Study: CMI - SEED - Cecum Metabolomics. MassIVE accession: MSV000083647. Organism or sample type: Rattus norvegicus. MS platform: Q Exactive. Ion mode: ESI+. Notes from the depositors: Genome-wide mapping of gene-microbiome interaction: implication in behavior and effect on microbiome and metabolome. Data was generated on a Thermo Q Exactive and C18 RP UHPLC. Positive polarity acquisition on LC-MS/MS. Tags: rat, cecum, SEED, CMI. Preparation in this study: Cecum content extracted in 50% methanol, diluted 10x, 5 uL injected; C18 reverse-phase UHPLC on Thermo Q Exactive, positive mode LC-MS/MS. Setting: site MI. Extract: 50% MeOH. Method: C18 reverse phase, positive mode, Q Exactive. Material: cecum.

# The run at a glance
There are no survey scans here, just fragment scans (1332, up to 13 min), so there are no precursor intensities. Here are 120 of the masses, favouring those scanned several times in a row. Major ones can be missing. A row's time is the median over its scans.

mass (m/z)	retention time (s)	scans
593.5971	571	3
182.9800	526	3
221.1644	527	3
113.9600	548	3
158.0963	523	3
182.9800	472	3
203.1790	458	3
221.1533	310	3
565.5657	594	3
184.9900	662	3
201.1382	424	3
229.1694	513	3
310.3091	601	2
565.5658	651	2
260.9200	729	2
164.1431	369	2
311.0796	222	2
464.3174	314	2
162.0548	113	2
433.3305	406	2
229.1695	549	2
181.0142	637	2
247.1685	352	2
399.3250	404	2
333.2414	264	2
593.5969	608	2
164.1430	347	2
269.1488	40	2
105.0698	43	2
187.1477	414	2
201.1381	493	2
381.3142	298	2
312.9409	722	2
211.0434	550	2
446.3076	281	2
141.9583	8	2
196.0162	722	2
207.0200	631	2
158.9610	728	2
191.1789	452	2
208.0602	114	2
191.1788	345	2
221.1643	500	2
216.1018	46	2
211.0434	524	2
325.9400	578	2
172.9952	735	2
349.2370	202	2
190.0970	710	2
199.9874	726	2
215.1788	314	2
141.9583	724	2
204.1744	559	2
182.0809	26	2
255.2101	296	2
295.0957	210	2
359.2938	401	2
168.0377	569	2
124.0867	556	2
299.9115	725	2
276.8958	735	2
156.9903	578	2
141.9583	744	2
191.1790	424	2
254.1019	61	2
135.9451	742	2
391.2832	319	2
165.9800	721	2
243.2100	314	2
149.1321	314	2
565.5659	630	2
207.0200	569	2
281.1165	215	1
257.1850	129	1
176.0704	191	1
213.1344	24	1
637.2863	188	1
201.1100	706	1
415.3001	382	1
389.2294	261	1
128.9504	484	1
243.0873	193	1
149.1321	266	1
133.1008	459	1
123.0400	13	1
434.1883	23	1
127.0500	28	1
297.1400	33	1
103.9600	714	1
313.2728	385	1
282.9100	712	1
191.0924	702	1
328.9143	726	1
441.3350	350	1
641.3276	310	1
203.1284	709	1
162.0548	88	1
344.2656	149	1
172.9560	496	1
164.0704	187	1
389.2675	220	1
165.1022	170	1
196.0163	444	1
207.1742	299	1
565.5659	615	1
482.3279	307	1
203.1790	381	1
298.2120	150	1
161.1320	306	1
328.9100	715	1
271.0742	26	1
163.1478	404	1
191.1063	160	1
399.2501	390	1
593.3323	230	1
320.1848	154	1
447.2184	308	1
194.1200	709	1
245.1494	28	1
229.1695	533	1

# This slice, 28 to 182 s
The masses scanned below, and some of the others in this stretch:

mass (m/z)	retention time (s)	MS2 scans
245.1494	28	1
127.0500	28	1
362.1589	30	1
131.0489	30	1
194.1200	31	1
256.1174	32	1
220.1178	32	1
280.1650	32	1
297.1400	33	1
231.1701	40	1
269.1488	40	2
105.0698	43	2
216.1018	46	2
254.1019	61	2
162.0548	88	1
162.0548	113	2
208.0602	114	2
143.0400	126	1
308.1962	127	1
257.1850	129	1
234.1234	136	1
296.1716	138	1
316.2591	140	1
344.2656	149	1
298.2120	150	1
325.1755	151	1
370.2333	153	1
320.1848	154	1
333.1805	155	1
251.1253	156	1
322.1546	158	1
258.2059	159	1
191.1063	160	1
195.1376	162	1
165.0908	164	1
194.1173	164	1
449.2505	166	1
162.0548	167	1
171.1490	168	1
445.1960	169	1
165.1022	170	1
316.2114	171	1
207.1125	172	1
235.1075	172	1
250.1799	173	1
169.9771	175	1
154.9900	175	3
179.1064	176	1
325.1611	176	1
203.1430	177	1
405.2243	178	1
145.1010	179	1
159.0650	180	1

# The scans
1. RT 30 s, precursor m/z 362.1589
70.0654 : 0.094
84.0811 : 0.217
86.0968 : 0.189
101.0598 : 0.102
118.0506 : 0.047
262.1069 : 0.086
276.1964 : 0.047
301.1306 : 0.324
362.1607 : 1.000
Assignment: The ion is best explained as C19H24NO6+.
Annotated peaks: m/z 101.0598 C5H9O2+; m/z 262.1069 C14H16NO4+; m/z 301.1306 C17H19NO4+•; m/z 362.1607 C19H24NO6+ (precursor)

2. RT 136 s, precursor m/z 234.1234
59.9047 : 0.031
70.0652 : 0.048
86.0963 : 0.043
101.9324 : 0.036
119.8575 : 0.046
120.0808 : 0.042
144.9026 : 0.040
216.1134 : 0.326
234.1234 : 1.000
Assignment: Ion C12H16N3O2+, likely [M+H]+ of C12H15N3O2; structure open. Estimated probability 0.75.
Annotated peaks: m/z 70.0652 C4H8N+; m/z 86.0963 C5H12N+; m/z 120.0808 C8H10N+; m/z 216.1134 C12H14N3O+ loss of H2O; m/z 234.1234 C12H16N3O2+ (precursor)

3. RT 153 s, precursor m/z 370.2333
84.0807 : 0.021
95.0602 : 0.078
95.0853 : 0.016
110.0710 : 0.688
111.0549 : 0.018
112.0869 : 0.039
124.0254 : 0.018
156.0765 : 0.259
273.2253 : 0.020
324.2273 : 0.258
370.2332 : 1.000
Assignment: Ion formula probably C18H32N3O5+. Estimated probability 0.84. Class: Carboxylic acids and derivatives.
Annotated peaks: m/z 95.0602 C5H7N2+; m/z 110.0710 C5H8N3+; m/z 112.0869 C5H10N3+; m/z 156.0765 C6H10N3O2+; m/z 324.2273 C17H30N3O3+ loss of CH2O2; m/z 370.2332 C18H32N3O5+ (precursor)

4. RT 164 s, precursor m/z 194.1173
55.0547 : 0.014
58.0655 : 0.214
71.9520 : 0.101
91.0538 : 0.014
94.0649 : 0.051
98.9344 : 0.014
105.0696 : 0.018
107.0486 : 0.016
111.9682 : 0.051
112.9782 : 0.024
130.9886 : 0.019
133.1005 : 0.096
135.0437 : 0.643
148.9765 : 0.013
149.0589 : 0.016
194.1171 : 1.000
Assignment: Ion C11H16NO2+, likely [M]+ of C11H16NO2; structure open. Estimated probability 0.78.
Annotated peaks: m/z 58.0655 C3H8N+; m/z 94.0649 C6H8N+; m/z 133.1005 C10H13+ loss of CH3NO2; m/z 135.0437 C8H7O2+ loss of C3H9N; m/z 194.1171 C11H16NO2+ (precursor)
Structure candidates for C11H16NO2 [M]+, most likely first: (4-carboxyphenyl)methyl-trimethylazanium, C[N+](C)(C)Cc1ccc(C(=O)O)cc1 (48%); (3-carboxyphenyl)methyl-trimethylazanium, C[N+](C)(C)Cc1cccc(C(=O)O)c1 (3%); none of these (49%)

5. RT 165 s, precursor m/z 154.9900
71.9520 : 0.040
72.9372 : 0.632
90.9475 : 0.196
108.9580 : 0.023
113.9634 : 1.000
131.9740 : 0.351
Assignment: Reads as inorganic or metal-containing ion. Estimated probability 0.80.

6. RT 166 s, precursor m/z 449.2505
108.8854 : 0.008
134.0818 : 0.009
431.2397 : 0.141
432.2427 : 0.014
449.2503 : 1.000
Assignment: Ion formula probably C23H38NaO7+. Estimated probability 0.68.
Annotated peaks: m/z 431.2397 C23H36NaO6+ loss of H2O; m/z 449.2503 C23H38NaO7+ (precursor)

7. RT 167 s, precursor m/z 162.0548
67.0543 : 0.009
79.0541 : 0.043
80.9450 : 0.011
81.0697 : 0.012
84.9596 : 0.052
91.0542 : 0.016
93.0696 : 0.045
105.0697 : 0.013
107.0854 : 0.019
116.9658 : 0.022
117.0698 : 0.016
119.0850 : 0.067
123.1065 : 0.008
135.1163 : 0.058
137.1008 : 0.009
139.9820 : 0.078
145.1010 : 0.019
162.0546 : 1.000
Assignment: Ion formula probably C9H8NO2+. This scan alone may not settle the call.

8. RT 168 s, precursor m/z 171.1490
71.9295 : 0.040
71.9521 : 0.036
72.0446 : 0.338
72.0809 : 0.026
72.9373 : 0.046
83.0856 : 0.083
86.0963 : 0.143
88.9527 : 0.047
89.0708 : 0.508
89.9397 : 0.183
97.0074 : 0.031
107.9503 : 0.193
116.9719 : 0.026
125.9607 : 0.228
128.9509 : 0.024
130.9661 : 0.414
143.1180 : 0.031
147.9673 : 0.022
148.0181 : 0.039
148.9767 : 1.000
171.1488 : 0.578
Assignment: Ion formula probably C9H19N2O+. Much of the strong signal is not assigned to this ion.

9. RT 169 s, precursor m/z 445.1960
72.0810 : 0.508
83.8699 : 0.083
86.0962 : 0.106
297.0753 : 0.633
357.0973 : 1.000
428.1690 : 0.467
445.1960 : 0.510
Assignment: Precursor loses NH3 to 428.1690. Ranked ion formulas (unconfirmed): C23H29N2O7+ 0.66; C24H33N2O2S2+ 0.22. Under C23H29N2O7+: fragments: 428.1690 C23H26NO7+, 357.0973 C19H17O7+, 297.0753 C17H13O5+, 86.0962 C5H12N+, 72.0810 C4H10N+. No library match.

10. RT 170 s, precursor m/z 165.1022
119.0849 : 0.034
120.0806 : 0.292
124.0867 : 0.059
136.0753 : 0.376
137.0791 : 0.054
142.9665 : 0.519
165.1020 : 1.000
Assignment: Ion formula probably C9H13N2O+. Estimated probability 0.87.
Annotated peaks: m/z 120.0806 C8H10N+ loss of CH3NO; m/z 136.0753 C8H10NO+ loss of CH3N; m/z 165.1020 C9H13N2O+ (precursor)
Structure candidates for C9H12N2O [M+H]+, most likely first: NC(=O)C(N)Cc1ccccc1 (21%); Kynuramine, NCCC(=O)c1ccccc1N (5%); none of these (74%)

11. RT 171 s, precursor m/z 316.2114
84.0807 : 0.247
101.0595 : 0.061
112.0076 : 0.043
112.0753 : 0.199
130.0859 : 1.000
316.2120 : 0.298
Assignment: Ion C16H30NO5+, likely [M+H]+ of C16H29NO5; structure open. Estimated probability 0.73.
Annotated peaks: m/z 84.0807 C5H10N+; m/z 101.0595 C5H9O2+; m/z 112.0753 C6H10NO+; m/z 130.0859 C6H12NO2+; m/z 316.2120 C16H30NO5+ (precursor)

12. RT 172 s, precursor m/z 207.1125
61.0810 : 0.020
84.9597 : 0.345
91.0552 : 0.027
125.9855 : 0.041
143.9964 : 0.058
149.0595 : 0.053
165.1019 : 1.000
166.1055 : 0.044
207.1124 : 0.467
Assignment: Ion C11H15N2O2+, likely [M+H]+ of C11H14N2O2; structure open. Estimated probability 0.72.
Annotated peaks: m/z 149.0595 C9H9O2+ loss of C2H6N2; m/z 165.1019 C9H13N2O+ loss of C2H2O; m/z 207.1124 C11H15N2O2+ (precursor)

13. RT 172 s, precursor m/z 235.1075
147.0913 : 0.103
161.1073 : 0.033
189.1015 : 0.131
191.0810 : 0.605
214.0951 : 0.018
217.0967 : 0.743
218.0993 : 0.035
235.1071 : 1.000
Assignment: Tentatively 4-(2-hydroxyethyl)-6,7-dimethyl-1H-quinoxaline-2,3-dione, Cc1cc2[nH]c(=O)c(=O)n(CCO)c2cc1C (C12H14N2O3, [M+H]+). Estimated probability 0.56.
Annotated peaks: m/z 147.0913 C9H11N2+ loss of C3H4O3; m/z 161.1073 C10H13N2+ loss of C2H2O3; m/z 189.1015 C11H13N2O+ loss of CH2O2; m/z 191.0810 C10H11N2O2+ loss of C2H4O; m/z 217.0967 C12H13N2O2+ loss of H2O; m/z 235.1071 C12H15N2O3+ (precursor)
Structure candidates for C12H14N2O3 [M+H]+, most likely first: 4-(2-hydroxyethyl)-6,7-dimethyl-1H-quinoxaline-2,3-dione, Cc1cc2[nH]c(=O)c(=O)n(CCO)c2cc1C (56%); none of these (44%)

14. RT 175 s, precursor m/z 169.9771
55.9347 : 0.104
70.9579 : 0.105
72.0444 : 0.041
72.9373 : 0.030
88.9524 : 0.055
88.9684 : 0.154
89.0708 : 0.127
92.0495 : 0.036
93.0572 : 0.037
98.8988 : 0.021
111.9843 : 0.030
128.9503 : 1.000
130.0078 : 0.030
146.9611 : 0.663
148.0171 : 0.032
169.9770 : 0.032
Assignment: Reads as inorganic or metal-containing ion. Estimated probability 0.80.

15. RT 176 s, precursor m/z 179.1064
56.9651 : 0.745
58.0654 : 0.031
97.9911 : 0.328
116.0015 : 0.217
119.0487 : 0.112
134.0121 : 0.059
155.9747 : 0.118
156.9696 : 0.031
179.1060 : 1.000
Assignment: Ion formula C11H15O2+; adduct and structure open. This scan alone may not settle the call.

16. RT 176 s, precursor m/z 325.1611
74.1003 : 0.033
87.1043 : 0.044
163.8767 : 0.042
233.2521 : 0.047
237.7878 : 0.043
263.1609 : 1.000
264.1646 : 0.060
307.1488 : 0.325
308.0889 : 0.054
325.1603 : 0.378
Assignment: Ion C15H26NaO6+, likely [M+Na]+ of C15H26O6; structure open. This scan alone may not settle the call. Estimated probability 0.77.
Annotated peaks: m/z 263.1609 C14H24NaO3+ loss of CH2O3; m/z 325.1603 C15H26NaO6+ (precursor)

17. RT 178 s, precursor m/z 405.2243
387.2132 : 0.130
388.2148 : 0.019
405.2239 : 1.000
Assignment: Ion C21H34NaO6+, likely [M+Na]+ of C21H34O6; structure open. Estimated probability 0.98.
Annotated peaks: m/z 387.2132 C21H32NaO5+ loss of H2O; m/z 405.2239 C21H34NaO6+ (precursor)
Structure candidates for C21H34O6 [M+Na]+, most likely first: Sarcostin, CC(O)C1(O)CCC2(O)C3(O)CC=C4CC(O)CCC4(C)C3CC(O)C12C (16%); CC(O)C1(O)CCC2(O)C3CC=C4CC(O)CCC4(C)C3C(O)C2(O)C1C (3%); none of these (81%)

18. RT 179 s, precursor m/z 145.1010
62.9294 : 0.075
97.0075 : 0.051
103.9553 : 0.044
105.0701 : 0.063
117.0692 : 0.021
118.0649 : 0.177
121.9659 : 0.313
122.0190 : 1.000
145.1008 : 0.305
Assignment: Ion formula C11H13+; adduct and structure open. This scan alone may not settle the call. Much of the strong signal is not assigned to this ion.

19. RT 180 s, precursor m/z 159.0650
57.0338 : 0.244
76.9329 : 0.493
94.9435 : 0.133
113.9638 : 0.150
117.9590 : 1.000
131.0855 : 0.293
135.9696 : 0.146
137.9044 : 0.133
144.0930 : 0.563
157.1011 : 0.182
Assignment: Reads as inorganic or metal-containing ion. This scan alone may not settle the call. Estimated probability 0.78.

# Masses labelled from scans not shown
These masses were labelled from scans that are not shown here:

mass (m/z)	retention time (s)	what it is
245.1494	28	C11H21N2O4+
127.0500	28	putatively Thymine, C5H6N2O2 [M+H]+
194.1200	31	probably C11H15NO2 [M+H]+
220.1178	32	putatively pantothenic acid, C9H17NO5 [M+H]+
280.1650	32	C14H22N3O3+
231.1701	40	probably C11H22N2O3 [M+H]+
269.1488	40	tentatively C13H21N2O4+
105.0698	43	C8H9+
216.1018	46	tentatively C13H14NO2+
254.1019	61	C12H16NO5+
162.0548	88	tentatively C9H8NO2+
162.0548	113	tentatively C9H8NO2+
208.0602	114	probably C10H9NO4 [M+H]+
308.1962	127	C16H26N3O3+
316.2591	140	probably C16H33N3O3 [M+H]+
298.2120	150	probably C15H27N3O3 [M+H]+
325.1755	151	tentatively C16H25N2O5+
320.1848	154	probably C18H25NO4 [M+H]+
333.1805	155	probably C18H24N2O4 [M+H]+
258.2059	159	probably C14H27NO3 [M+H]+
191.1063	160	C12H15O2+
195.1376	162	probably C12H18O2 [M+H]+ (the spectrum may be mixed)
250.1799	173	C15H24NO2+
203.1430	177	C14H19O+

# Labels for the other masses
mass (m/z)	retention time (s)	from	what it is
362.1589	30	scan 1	C19H24NO6+
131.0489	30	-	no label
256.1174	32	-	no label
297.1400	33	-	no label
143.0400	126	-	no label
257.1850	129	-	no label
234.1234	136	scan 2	probably C12H15N3O2 [M+H]+
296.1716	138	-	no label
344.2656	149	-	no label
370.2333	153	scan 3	tentatively C18H32N3O5+
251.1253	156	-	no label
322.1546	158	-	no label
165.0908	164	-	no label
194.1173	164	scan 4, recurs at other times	probably C11H16NO2 [M]+ (perhaps background, or a peak's tail)
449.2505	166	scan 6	tentatively C23H38NaO7+
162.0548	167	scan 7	tentatively C9H8NO2+
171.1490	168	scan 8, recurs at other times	tentatively C9H19N2O+ (the spectrum may be mixed) (perhaps background, or a peak's tail)
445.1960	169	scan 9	no label
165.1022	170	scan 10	tentatively C9H13N2O+
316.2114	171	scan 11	probably C16H29NO5 [M+H]+
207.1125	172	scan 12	probably C11H14N2O2 [M+H]+
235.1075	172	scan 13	tentatively 4-(2-hydroxyethyl)-6,7-dimethyl-1H-quinoxaline-2,3-dione, C12H14N2O3 [M+H]+
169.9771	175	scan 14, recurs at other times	probably an inorganic or metal-containing ion (perhaps background, or a peak's tail)
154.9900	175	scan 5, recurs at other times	probably an inorganic or metal-containing ion (perhaps background, or a peak's tail)
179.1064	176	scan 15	probably C11H15O2+
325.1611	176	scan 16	probably C15H26O6 [M+Na]+
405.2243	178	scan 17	probably C21H34O6 [M+Na]+
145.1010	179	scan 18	probably C11H13+ (the spectrum may be mixed)
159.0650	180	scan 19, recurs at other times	probably an inorganic or metal-containing ion (perhaps background, or a peak's tail)